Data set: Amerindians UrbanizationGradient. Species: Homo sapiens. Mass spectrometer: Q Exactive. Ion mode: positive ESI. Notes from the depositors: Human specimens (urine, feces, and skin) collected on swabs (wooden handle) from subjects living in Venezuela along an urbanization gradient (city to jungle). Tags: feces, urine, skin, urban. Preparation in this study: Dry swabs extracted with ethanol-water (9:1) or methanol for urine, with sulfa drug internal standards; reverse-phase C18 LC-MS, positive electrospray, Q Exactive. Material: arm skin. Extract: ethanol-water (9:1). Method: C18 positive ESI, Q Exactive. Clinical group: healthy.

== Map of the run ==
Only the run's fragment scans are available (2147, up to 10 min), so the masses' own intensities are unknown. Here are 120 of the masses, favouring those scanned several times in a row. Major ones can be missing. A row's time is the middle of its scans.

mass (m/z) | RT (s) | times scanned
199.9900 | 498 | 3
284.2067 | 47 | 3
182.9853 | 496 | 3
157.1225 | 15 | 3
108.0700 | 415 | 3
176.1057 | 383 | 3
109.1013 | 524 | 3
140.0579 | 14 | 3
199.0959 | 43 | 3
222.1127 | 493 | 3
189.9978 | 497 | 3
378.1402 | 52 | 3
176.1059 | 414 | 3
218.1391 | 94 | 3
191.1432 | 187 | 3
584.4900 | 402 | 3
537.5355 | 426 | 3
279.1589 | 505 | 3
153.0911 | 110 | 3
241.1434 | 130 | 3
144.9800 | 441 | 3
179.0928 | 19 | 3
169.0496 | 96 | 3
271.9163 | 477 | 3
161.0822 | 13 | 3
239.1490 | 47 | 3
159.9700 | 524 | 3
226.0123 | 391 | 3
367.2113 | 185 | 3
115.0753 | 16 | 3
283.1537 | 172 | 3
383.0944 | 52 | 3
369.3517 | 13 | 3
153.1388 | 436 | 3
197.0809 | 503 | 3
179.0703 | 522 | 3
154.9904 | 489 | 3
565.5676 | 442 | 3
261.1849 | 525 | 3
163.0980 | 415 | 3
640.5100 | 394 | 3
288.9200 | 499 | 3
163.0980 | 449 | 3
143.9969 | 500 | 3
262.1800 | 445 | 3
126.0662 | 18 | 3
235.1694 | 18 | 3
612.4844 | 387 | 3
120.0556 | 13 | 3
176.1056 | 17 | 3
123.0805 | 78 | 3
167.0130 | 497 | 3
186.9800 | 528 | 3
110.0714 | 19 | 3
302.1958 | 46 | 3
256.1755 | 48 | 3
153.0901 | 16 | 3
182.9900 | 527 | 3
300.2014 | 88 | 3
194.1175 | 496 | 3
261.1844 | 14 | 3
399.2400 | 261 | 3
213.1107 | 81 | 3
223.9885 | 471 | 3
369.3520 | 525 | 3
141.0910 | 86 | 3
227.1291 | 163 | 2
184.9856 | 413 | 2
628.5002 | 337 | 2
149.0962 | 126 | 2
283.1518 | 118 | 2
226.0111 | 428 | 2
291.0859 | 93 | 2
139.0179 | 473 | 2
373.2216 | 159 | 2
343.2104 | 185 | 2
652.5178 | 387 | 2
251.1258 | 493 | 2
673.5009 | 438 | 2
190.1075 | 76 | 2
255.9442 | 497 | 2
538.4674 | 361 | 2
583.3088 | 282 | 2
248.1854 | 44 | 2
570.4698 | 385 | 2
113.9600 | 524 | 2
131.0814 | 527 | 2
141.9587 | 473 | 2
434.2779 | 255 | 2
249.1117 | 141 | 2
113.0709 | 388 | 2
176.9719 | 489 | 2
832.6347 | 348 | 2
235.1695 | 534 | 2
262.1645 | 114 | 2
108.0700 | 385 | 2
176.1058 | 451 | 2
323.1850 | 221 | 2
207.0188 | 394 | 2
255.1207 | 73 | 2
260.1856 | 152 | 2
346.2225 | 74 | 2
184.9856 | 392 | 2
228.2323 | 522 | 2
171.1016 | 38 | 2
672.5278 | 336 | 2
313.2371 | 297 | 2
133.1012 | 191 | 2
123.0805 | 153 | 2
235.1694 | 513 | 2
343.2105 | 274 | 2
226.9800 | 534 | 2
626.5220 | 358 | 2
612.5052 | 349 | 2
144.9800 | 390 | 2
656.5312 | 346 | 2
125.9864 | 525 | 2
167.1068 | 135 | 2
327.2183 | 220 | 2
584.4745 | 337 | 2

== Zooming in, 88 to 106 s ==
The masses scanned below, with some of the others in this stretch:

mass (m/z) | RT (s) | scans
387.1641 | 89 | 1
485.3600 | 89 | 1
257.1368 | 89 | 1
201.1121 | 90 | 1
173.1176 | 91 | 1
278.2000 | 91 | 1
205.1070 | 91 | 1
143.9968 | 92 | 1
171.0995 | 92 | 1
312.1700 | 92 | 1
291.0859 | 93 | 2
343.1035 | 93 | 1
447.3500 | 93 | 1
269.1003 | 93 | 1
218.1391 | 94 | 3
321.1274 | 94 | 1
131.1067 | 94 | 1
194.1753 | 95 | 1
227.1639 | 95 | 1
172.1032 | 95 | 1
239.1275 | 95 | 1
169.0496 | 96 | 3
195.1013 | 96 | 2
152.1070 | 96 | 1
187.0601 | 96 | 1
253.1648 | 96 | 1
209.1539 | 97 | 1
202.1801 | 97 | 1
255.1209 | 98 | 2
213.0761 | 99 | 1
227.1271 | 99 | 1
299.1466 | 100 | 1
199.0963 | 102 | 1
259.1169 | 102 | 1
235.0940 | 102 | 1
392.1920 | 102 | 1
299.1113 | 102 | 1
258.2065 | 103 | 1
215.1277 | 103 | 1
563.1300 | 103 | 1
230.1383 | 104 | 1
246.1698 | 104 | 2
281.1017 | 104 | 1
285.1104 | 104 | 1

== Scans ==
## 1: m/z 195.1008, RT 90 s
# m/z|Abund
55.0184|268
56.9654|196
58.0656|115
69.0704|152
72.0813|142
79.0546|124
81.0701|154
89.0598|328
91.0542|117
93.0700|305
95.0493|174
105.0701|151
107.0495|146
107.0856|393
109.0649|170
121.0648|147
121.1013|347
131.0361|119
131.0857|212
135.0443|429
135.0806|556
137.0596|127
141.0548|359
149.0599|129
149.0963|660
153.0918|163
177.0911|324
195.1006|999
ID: Precursor ion composition C11H15O3+; no structure assigned.
Peak formulas, by exact mass:
  55.0184 = C3H3O+ (C8H12O2 lost)
  69.0704 = C5H9+ (C6H6O3 lost)
  79.0546 = C6H7+ (C5H8O3 lost)
  81.0701 = C6H9+ (C5H6O3 lost)
  91.0542 = C7H7+ (C4H8O3 lost)
  93.0700 = C7H9+ (C4H6O3 lost)
  95.0493 = C6H7O+ (C5H8O2 lost)
  105.0701 = C8H9+ (C3H6O3 lost)
  107.0495 = C7H7O+ (C4H8O2 lost)
  107.0856 = C8H11+ (C3H4O3 lost)
  109.0649 = C7H9O+ (C4H6O2 lost)
  121.0648 = C8H9O+ (C3H6O2 lost)
  131.0857 = C10H11+ (CH2O2 + H2O lost)
  135.0443 = C8H7O2+ (C3H8O lost)
  137.0596 = C8H9O2+ (C3H6O lost)
  141.0548 = C7H9O3+ (C4H6 lost)
  149.0599 = C9H9O2+ (C2H6O lost)
  149.0963 = C10H13O+ (CH2O2 lost)
  153.0918 = C9H13O2+ (C2H2O lost)
  177.0911 = C11H13O2+ (H2O lost)
  195.1006 = precursor

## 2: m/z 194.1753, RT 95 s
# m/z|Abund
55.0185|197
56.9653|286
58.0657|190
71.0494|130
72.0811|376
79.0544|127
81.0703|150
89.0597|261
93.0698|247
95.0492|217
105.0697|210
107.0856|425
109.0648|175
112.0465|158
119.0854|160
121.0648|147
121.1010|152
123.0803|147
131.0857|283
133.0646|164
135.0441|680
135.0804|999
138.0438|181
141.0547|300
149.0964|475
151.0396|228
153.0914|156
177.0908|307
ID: No formula scored well. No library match.

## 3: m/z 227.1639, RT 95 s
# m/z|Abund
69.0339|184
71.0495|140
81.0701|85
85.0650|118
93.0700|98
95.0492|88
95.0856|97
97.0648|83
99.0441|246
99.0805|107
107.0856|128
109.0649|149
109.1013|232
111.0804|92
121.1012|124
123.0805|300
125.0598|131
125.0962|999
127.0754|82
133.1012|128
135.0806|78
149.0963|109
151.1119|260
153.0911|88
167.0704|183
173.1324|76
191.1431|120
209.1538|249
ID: Ion C13H23O3+, likely [M+H]+ of C13H22O3; structure open.
Peak formulas, by exact mass:
  69.0339 = C4H5O+ (C9H18O2 lost)
  71.0495 = C4H7O+ (C9H16O2 lost)
  81.0701 = C6H9+ (C7H14O3 lost)
  85.0650 = C5H9O+ (C8H14O2 lost)
  93.0700 = C7H9+ (C6H14O3 lost)
  95.0492 = C6H7O+ (C7H16O2 lost)
  95.0856 = C7H11+ (C6H12O3 lost)
  97.0648 = C6H9O+ (C7H14O2 lost)
  99.0441 = C5H7O2+ (C8H16O lost)
  99.0805 = C6H11O+ (C7H12O2 lost)
  107.0856 = C8H11+ (C5H12O3 lost)
  109.0649 = C7H9O+ (C6H14O2 lost)
  109.1013 = C8H13+ (C5H10O3 lost)
  111.0804 = C7H11O+ (C6H12O2 lost)
  125.0598 = C7H9O2+ (C6H14O lost)
  127.0754 = C7H11O2+ (C6H12O lost)
  133.1012 = C10H13+
  149.0963 = C10H13O+
  151.1119 = C10H15O+ (C3H8O2 lost)
  153.0911 = C9H13O2+ (C4H10O lost)
  173.1324 = C13H17+ (3 H2O lost)
  191.1431 = C13H19O+ (2 H2O lost)
  209.1538 = C13H21O2+ (H2O lost)

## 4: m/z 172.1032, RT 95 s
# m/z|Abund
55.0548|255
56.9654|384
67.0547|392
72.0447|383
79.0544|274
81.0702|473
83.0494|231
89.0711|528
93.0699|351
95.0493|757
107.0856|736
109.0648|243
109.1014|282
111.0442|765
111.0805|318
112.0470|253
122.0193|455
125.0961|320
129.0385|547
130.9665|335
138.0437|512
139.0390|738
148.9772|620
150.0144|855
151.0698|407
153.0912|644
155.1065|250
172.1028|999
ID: Fragments with one fitting formula: 109.1014 C8H13+. No formula scored well. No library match.

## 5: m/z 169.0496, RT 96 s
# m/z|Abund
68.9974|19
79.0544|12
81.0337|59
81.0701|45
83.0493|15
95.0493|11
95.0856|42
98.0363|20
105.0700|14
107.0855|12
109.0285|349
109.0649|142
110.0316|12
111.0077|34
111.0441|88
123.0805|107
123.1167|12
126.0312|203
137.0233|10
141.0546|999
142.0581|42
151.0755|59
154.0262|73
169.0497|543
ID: Ion C8H9O4+, likely [M+H]+ of C8H8O4; structure open.
Peak formulas, by exact mass:
  81.0337 = C5H5O+ (C3H4O3 lost)
  81.0701 = C6H9+ (C2O4 lost)
  109.0285 = C6H5O2+ (C2H4O2 lost)
  111.0441 = C6H7O2+ (C2H2O2 lost)
  126.0312 = C6H6O3+•
  141.0546 = C7H9O3+ (CO lost)
  169.0497 = precursor

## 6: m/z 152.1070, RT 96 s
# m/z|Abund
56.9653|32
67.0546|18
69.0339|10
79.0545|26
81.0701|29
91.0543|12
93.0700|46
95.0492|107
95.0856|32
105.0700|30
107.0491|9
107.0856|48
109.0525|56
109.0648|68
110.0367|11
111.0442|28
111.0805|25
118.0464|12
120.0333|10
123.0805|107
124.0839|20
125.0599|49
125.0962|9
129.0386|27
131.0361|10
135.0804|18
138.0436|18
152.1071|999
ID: Ion C9H14NO+, likely [M+H]+ of C9H13NO; structure open.
Peak formulas, by exact mass:
  67.0546 = C5H7+ (C4H7NO lost)
  69.0339 = C4H5O+ (C5H9N lost)
  79.0545 = C6H7+ (C3H7NO lost)
  81.0701 = C6H9+ (C3H5NO lost)
  91.0543 = C7H7+ (C2H7NO lost)
  93.0700 = C7H9+ (C2H5NO lost)
  95.0492 = C6H7O+ (C3H7N lost)
  95.0856 = C7H11+ (C2H3NO lost)
  105.0700 = C8H9+ (CH5NO lost)
  107.0491 = C7H7O+ (C2H7N lost)
  107.0856 = C8H11+ (CH3NO lost)
  109.0525 = C6H7NO+•
  109.0648 = C7H9O+ (C2H5N lost)
  111.0805 = C7H11O+ (C2H3N lost)
  152.1071 = precursor

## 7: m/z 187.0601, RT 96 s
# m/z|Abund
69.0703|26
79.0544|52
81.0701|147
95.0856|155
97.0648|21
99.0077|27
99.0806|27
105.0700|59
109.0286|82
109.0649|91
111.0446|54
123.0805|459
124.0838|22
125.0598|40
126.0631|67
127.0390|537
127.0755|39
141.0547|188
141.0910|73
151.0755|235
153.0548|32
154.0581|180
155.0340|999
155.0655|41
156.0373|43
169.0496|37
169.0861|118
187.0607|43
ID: Ion C8H11O5+, likely [M+H]+ of C8H10O5; structure open.
Peak formulas, by exact mass:
  79.0544 = C6H7+ (C2H4O5 lost)
  81.0701 = C6H9+ (C2H2O5 lost)
  109.0286 = C6H5O2+ (C2H6O3 lost)
  109.0649 = C7H9O+ (CH2O4 lost)
  111.0446 = C6H7O2+ (C2H4O3 lost)
  127.0390 = C6H7O3+ (C2H4O2 lost)
  141.0547 = C7H9O3+ (CH2O2 lost)
  155.0340 = C7H7O4+ (CH4O lost)
  187.0607 = precursor
Structure candidates for C8H10O5 [M+H]+, most likely first:
  methyl 2-(3-methoxy-5-oxo-2H-furan-2-yl)acetate, COC(=O)CC1OC(=O)C=C1OC, p=18%
  not listed, p=82%

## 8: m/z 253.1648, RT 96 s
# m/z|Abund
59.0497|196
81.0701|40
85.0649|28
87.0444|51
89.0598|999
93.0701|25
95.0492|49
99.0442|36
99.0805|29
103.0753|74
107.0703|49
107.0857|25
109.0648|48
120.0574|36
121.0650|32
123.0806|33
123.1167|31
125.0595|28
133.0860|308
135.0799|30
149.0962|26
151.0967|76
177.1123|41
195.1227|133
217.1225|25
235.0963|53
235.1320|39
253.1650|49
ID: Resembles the [M+H]+ spectrum of Tetraethyleneglycol monobutyl ether (CCCCOCCOCCOCCOCCO, m/z 251.1853); the precursor differs by +O -CH2. Likely C11H24O6, observed as [M+H]+. Treat the relationship as a lead only.
Peak formulas, by exact mass:
  59.0497 = C3H7O+ (C8H18O5 lost)
  85.0649 = C5H9O+
  87.0444 = C4H7O2+
  89.0598 = C4H9O2+ (C7H16O4 lost)
  103.0753 = C5H11O2+ (C6H14O4 lost)
  107.0703 = C4H11O3+ (C7H14O3 lost)
  133.0860 = C6H13O3+ (C5H12O3 lost)
  151.0967 = C6H15O4+ (C5H10O2 lost)
  177.1123 = C8H17O4+ (C3H8O2 lost)
  195.1227 = C8H19O5+ (C3H6O lost)
  253.1650 = precursor

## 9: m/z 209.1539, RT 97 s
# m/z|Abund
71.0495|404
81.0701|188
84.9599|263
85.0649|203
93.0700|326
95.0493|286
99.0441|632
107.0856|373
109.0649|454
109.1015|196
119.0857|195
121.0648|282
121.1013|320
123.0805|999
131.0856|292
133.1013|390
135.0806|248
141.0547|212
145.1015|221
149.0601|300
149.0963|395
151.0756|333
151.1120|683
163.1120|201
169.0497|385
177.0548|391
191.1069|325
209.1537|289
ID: Ion C13H21O2+, likely [M+H]+ of C13H20O2; structure open.
Peak formulas, by exact mass:
  71.0495 = C4H7O+ (C9H14O lost)
  81.0701 = C6H9+ (C7H12O2 lost)
  85.0649 = C5H9O+ (C8H12O lost)
  93.0700 = C7H9+ (C6H12O2 lost)
  95.0493 = C6H7O+ (C7H14O lost)
  99.0441 = C5H7O2+ (C8H14 lost)
  107.0856 = C8H11+ (C5H10O2 lost)
  109.0649 = C7H9O+ (C6H12O lost)
  109.1015 = C8H13+ (C5H8O2 lost)
  119.0857 = C9H11+ (C4H10O2 lost)
  121.0648 = C8H9O+ (C5H12O lost)
  131.0856 = C10H11+
  133.1013 = C10H13+ (C3H8O2 lost)
  145.1015 = C11H13+
  149.0963 = C10H13O+ (C3H8O lost)
  151.0756 = C9H11O2+ (C4H10 lost)
  151.1120 = C10H15O+ (C3H6O lost)
  163.1120 = C11H15O+ (C2H6O lost)
  209.1537 = precursor

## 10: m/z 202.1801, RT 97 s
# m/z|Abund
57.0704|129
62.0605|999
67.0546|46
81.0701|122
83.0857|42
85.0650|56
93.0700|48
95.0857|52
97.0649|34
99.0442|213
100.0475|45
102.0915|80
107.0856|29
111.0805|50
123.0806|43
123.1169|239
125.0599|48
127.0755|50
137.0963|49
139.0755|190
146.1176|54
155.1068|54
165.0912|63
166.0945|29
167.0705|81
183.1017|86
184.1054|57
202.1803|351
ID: Likely 4-Hydroxy-1-(2-hydroxyethyl)-2,2,6,6-tetramethylpiperidine, CC1(C)CC(O)CC(C)(C)N1CCO (C11H23NO2, [M+H]+).
Peak formulas, by exact mass:
  57.0704 = C4H9+ (C7H15NO2 lost)
  62.0605 = C2H8NO+ (C9H16O lost)
  67.0546 = C5H7+
  81.0701 = C6H9+
  83.0857 = C6H11+ (C5H13NO2 lost)
  85.0650 = C5H9O+ (C6H15NO lost)
  93.0700 = C7H9+
  95.0857 = C7H11+
  99.0442 = C5H7O2+
  102.0915 = C5H12NO+ (C6H12O lost)
  111.0805 = C7H11O+
  123.1169 = C9H15+
  146.1176 = C7H16NO2+ (C4H8 lost)
  202.1803 = precursor
Structure candidates for C11H23NO2 [M+H]+, most likely first:
  4-Hydroxy-1-(2-hydroxyethyl)-2,2,6,6-tetramethylpiperidine, CC1(C)CC(O)CC(C)(C)N1CCO, p=78%
  not listed, p=22%

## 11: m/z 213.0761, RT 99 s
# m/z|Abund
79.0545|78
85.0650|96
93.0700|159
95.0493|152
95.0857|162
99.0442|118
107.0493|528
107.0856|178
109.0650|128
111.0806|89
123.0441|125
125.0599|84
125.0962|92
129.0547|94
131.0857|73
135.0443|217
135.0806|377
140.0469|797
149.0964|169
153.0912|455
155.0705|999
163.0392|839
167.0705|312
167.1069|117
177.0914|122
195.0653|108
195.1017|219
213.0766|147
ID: Tentatively Danielone, COc1cc(C(=O)CO)cc(OC)c1O (C10H12O5, [M+H]+).
Peak formulas, by exact mass:
  79.0545 = C6H7+ (C4H6O5 lost)
  85.0650 = C5H9O+ (C5H4O4 lost)
  93.0700 = C7H9+ (C3H4O5 lost)
  95.0493 = C6H7O+ (C4H6O4 lost)
  95.0857 = C7H11+ (C3H2O5 lost)
  99.0442 = C5H7O2+ (C5H6O3 lost)
  107.0493 = C7H7O+ (C3H6O4 lost)
  107.0856 = C8H11+ (C2H2O5 lost)
  109.0650 = C7H9O+ (C3H4O4 lost)
  111.0806 = C7H11O+ (C3H2O4 lost)
  123.0441 = C7H7O2+ (C3H6O3 lost)
  125.0599 = C7H9O2+ (C3H4O3 lost)
  129.0547 = C6H9O3+ (C4H4O2 lost)
  135.0443 = C8H7O2+ (C2H6O3 lost)
  140.0469 = C7H8O3+•
  155.0705 = C8H11O3+ (C2H2O2 lost)
  163.0392 = C9H7O3+
  167.0705 = C9H11O3+ (CH2O2 lost)
  195.0653 = C10H11O4+ (H2O lost)
  213.0766 = precursor
Structure candidates for C10H12O5 [M+H]+, most likely first:
  Danielone, COc1cc(C(=O)CO)cc(OC)c1O, p=65%
  not listed, p=35%

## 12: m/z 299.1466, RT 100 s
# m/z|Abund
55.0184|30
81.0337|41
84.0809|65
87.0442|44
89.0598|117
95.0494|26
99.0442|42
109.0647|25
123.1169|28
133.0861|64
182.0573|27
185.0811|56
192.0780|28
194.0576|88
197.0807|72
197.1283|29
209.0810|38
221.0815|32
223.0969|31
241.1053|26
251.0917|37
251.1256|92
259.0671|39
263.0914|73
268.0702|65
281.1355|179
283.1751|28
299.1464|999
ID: Precursor loses H2O to 281.1355. Fragments with one fitting formula: 123.1169 C9H15+, 95.0494 C6H7O+, 89.0598 C4H9O2+, 87.0442 C4H7O2+, 84.0809 C5H10N+, 81.0337 C5H5O+, 55.0184 C3H3O+. Often a marker: 89.0598 (polyethylene glycol unit), 84.0809 (lysine or pipecolate immonium); isomers are possible. No formula scored well. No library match.

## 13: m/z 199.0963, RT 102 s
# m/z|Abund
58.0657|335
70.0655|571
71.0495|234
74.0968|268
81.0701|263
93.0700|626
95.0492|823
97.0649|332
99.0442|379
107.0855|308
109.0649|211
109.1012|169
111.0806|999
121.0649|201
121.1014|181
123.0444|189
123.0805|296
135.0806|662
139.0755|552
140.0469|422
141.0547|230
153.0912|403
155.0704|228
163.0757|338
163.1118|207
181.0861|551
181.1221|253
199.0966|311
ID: Precursor loses H2O to 181.0861, 2 H2O to 163.0757, CH2O2 to 153.0912, C2H4O2 to 139.0755. Fragments with one fitting formula: 123.0444 C7H7O2+, 109.1012 C8H13+, 107.0855 C8H11+, 93.0700 C7H9+, 81.0701 C6H9+, 71.0495 C4H7O+, 70.0655 C4H8N+, 58.0657 C3H8N+. Often a marker: 70.0655 (proline immonium); isomers are possible. No formula scored well. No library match.

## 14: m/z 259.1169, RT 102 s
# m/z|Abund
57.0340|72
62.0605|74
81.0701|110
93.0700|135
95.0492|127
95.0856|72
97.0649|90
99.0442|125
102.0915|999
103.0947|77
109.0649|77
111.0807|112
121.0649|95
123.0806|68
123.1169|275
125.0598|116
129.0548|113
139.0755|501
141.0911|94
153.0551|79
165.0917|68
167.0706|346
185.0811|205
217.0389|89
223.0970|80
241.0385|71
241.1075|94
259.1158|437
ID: Tentative composition C12H19O6+.
Peak formulas, by exact mass:
  57.0340 = C3H5O+
  81.0701 = C6H9+ (C6H10O6 lost)
  93.0700 = C7H9+ (C5H10O6 lost)
  95.0492 = C6H7O+ (C6H12O5 lost)
  95.0856 = C7H11+ (C5H8O6 lost)
  97.0649 = C6H9O+ (C6H10O5 lost)
  99.0442 = C5H7O2+ (C7H12O4 lost)
  109.0649 = C7H9O+ (C5H10O5 lost)
  111.0807 = C7H11O+ (C5H8O5 lost)
  121.0649 = C8H9O+ (C4H10O5 lost)
  123.1169 = C9H15+ (C3H4O6 lost)
  125.0598 = C7H9O2+ (C5H10O4 lost)
  129.0548 = C6H9O3+ (C6H10O3 lost)
  139.0755 = C8H11O2+ (C4H8O4 lost)
  141.0911 = C8H13O2+ (C4H6O4 lost)
  153.0551 = C8H9O3+ (C4H10O3 lost)
  165.0917 = C10H13O2+ (C2H6O4 lost)
  167.0706 = C9H11O3+ (C3H8O3 lost)
  185.0811 = C9H13O4+ (C3H6O2 lost)
  223.0970 = C12H15O4+ (2 H2O lost)
  241.1075 = C12H17O5+ (H2O lost)
  259.1158 = precursor
Structure candidates for C12H18O6 [M+H]+, most likely first:
  Trichocladinol H, COC(=O)C12C(C(C)=O)OC(CC(O)C1O)C2C, p=13%
  trimethyl hex-5-ene-1,3,5-tricarboxylate, C=C(CC(CCC(=O)OC)C(=O)OC)C(=O)OC, p=12%
  Citrantifidiene, CC(=O)OC(=CC=C(CCO)OC(C)=O)CCO, p=4%
  not listed, p=71%

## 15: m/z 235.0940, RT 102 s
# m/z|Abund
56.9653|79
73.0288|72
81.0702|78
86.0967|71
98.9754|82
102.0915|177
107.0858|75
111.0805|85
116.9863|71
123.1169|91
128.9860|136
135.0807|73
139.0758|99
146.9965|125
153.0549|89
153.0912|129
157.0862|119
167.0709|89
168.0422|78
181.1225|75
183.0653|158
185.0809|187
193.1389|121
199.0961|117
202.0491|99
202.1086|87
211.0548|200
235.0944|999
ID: Fragments with one fitting formula: 157.0862 C8H13O3+, 153.0549 C8H9O3+, 123.1169 C9H15+, 107.0858 C8H11+, 86.0967 C5H12N+, 81.0702 C6H9+, 73.0288 C3H5O2+. No formula scored well. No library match.

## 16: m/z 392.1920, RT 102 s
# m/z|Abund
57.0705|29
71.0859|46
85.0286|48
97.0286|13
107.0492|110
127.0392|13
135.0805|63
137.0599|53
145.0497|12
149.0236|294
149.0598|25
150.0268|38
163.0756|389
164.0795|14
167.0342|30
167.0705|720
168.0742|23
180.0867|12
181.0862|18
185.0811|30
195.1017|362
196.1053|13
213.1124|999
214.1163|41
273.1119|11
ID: [M+NH4]+ of C17H26O9; a weak lead is Dihydrosyringin, COc1cc(CCCO)cc(OC)c1OC1OC(CO)C(O)C(O)C1O or something close to it.
Peak formulas, by exact mass:
  71.0859 = C5H11+
  85.0286 = C4H5O2+
  107.0492 = C7H7O+
  137.0599 = C8H9O2+
  149.0236 = C8H5O3+
  163.0756 = C10H11O2+
  167.0705 = C9H11O3+
  195.1017 = C11H15O3+ (C6H15NO6 lost)
  213.1124 = C11H17O4+ (C6H13NO5 lost)

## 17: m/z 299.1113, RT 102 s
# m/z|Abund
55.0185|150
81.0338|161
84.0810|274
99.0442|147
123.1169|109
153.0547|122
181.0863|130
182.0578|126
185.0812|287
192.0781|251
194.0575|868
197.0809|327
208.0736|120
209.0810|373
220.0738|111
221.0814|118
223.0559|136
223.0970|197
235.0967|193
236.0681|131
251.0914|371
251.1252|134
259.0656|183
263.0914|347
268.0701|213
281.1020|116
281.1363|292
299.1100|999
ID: Precursor loses CH5N to 268.0701, 2 H2O to 263.0914, CH2O2 + H2O to 235.0967, C6H10O4 to 153.0547. Fragments with one fitting formula: 123.1169 C9H15+, 84.0810 C5H10N+, 81.0338 C5H5O+, 55.0185 C3H3O+. Often a marker: 84.0810 (lysine or pipecolate immonium); isomers are possible. No formula scored well. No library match.

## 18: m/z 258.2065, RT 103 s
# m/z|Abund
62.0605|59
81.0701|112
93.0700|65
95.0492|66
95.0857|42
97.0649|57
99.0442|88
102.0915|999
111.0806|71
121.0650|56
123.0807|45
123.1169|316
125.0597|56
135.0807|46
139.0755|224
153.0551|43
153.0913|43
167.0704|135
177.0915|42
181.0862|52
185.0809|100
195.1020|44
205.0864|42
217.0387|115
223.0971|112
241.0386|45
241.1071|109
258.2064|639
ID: Tentative composition C14H28NO3+.
Peak formulas, by exact mass:
  62.0605 = C2H8NO+ (C12H20O2 lost)
  81.0701 = C6H9+ (C8H19NO3 lost)
  93.0700 = C7H9+
  95.0492 = C6H7O+
  95.0857 = C7H11+ (C7H17NO3 lost)
  97.0649 = C6H9O+ (C8H19NO2 lost)
  99.0442 = C5H7O2+ (C9H21NO lost)
  102.0915 = C5H12NO+ (C9H16O2 lost)
  111.0806 = C7H11O+ (C7H17NO2 lost)
  121.0650 = C8H9O+
  123.1169 = C9H15+ (C5H13NO3 lost)
  125.0597 = C7H9O2+
  139.0755 = C8H11O2+
  258.2064 = precursor

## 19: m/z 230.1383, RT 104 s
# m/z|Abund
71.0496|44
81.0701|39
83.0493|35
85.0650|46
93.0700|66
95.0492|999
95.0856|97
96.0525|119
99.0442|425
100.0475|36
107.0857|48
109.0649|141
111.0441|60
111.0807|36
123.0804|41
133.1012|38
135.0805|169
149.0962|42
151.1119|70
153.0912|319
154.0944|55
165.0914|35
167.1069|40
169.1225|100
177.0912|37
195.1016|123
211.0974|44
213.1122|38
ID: Ion C11H20NO4+, likely [M+NH4]+ of C11H16O4; structure open.
Peak formulas, by exact mass:
  71.0496 = C4H7O+ (C7H13NO3 lost)
  85.0650 = C5H9O+ (C6H11NO3 lost)
  93.0700 = C7H9+ (C4H11NO4 lost)
  95.0492 = C6H7O+ (C5H13NO3 lost)
  95.0856 = C7H11+ (C4H9NO4 lost)
  99.0442 = C5H7O2+ (C6H13NO2 lost)
  107.0857 = C8H11+ (C3H9NO4 lost)
  109.0649 = C7H9O+ (C4H11NO3 lost)
  111.0441 = C6H7O2+ (C5H13NO2 lost)
  149.0962 = C10H13O+
  151.1119 = C10H15O+ (CH5NO3 lost)
  153.0912 = C9H13O2+ (C2H7NO2 lost)
  169.1225 = C10H17O2+ (CH3NO2 lost)
  195.1016 = C11H15O3+ (H2O + NH3 lost)

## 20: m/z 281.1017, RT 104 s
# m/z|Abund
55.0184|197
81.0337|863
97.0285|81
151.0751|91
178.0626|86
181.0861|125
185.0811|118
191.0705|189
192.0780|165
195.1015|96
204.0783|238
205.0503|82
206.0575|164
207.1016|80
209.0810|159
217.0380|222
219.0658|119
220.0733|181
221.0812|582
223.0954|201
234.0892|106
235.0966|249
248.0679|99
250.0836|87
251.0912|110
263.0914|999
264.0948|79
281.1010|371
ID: Ion formula C14H17O6+; adduct and structure open.
Peak formulas, by exact mass:
  55.0184 = C3H3O+
  81.0337 = C5H5O+
  97.0285 = C5H5O2+ (C9H12O4 lost)
  151.0751 = C9H11O2+ (C5H6O4 lost)
  181.0861 = C10H13O3+ (C4H4O3 lost)
  185.0811 = C9H13O4+ (C5H4O2 lost)
  191.0705 = C11H11O3+ (C3H6O3 lost)
  192.0780 = C11H12O3+•
  195.1015 = C11H15O3+ (C3H2O3 lost)
  204.0783 = C12H12O3+•
  205.0503 = C11H9O4+ (C3H8O2 lost)
  206.0575 = C11H10O4+•
  207.1016 = C12H15O3+ (C2H2O3 lost)
  209.0810 = C11H13O4+ (C3H4O2 lost)
  219.0658 = C12H11O4+ (C2H6O2 lost)
  220.0733 = C12H12O4+•
  221.0812 = C12H13O4+ (C2H4O2 lost)
  223.0954 = C12H15O4+ (C2H2O2 lost)
  234.0892 = C13H14O4+•
  235.0966 = C13H15O4+ (CH2O2 lost)
  251.0912 = C13H15O5+ (CH2O lost)
  263.0914 = C14H15O5+ (H2O lost)
  281.1010 = precursor

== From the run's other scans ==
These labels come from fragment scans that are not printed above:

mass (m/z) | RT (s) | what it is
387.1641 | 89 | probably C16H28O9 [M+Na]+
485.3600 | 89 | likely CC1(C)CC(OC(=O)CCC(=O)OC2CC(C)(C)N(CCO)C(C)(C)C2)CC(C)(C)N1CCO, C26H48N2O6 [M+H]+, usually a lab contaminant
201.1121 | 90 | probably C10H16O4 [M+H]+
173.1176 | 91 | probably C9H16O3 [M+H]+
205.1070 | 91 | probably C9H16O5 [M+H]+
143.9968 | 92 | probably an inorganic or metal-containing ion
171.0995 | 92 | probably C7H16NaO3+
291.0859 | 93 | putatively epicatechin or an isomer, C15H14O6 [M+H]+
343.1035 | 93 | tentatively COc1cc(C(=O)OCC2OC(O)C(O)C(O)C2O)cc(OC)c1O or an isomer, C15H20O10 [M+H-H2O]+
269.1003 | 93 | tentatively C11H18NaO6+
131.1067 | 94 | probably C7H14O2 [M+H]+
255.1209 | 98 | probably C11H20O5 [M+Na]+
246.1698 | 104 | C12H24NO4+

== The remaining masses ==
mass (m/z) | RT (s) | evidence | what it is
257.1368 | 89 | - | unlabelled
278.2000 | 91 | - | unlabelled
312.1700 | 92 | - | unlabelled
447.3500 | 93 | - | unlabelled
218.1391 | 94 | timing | probably [M+NH4]+ of the molecule that gives 201.1121 (C10H16O4)
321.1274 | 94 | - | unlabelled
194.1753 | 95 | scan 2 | unlabelled
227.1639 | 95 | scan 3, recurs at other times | probably C13H22O3 [M+H]+ (perhaps background, or a peak's tail)
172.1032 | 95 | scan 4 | unlabelled
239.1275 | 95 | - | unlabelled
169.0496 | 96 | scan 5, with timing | probably [M+H-H2O]+ of the molecule that gives 187.0601 (C8H10O5)
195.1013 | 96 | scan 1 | C11H15O3+
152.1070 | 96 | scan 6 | probably C9H13NO [M+H]+
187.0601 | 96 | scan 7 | probably C8H10O5 [M+H]+
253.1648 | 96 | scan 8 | probably C11H24O6 [M+H]+
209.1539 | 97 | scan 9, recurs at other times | probably C13H20O2 [M+H]+ (perhaps background, or a peak's tail)
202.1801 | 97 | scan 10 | likely 4-Hydroxy-1-(2-hydroxyethyl)-2,2,6,6-tetramethylpiperidine, C11H23NO2 [M+H]+, usually a lab contaminant
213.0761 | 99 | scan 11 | tentatively Danielone, C10H12O5 [M+H]+
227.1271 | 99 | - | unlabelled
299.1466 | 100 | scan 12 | unlabelled
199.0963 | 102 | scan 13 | unlabelled
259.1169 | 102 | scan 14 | tentatively C12H19O6+
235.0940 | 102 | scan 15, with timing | probably [M+Na]+ of the molecule that gives 230.1383 (C11H16O4)
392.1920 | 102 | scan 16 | tentatively Dihydrosyringin or an isomer, C17H26O9 [M+NH4]+
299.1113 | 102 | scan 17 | unlabelled
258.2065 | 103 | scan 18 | tentatively C14H28NO3+
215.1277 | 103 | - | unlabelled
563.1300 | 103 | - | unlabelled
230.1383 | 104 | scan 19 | probably C11H16O4 [M+NH4]+
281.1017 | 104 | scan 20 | C14H17O6+
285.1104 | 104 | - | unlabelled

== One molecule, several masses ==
- At 90 s, 2 masses probably come from one molecule, C10H16O4: 201.1121 [M+H]+ and 218.1391 [M+NH4]+.
- At 96 s, 2 masses probably come from one molecule, C8H10O5: 187.0601 [M+H]+ and 169.0496 [M+H-H2O]+.
- At 104 s, 2 masses probably come from one molecule, C11H16O4: 230.1383 [M+NH4]+ and 235.0940 [M+Na]+.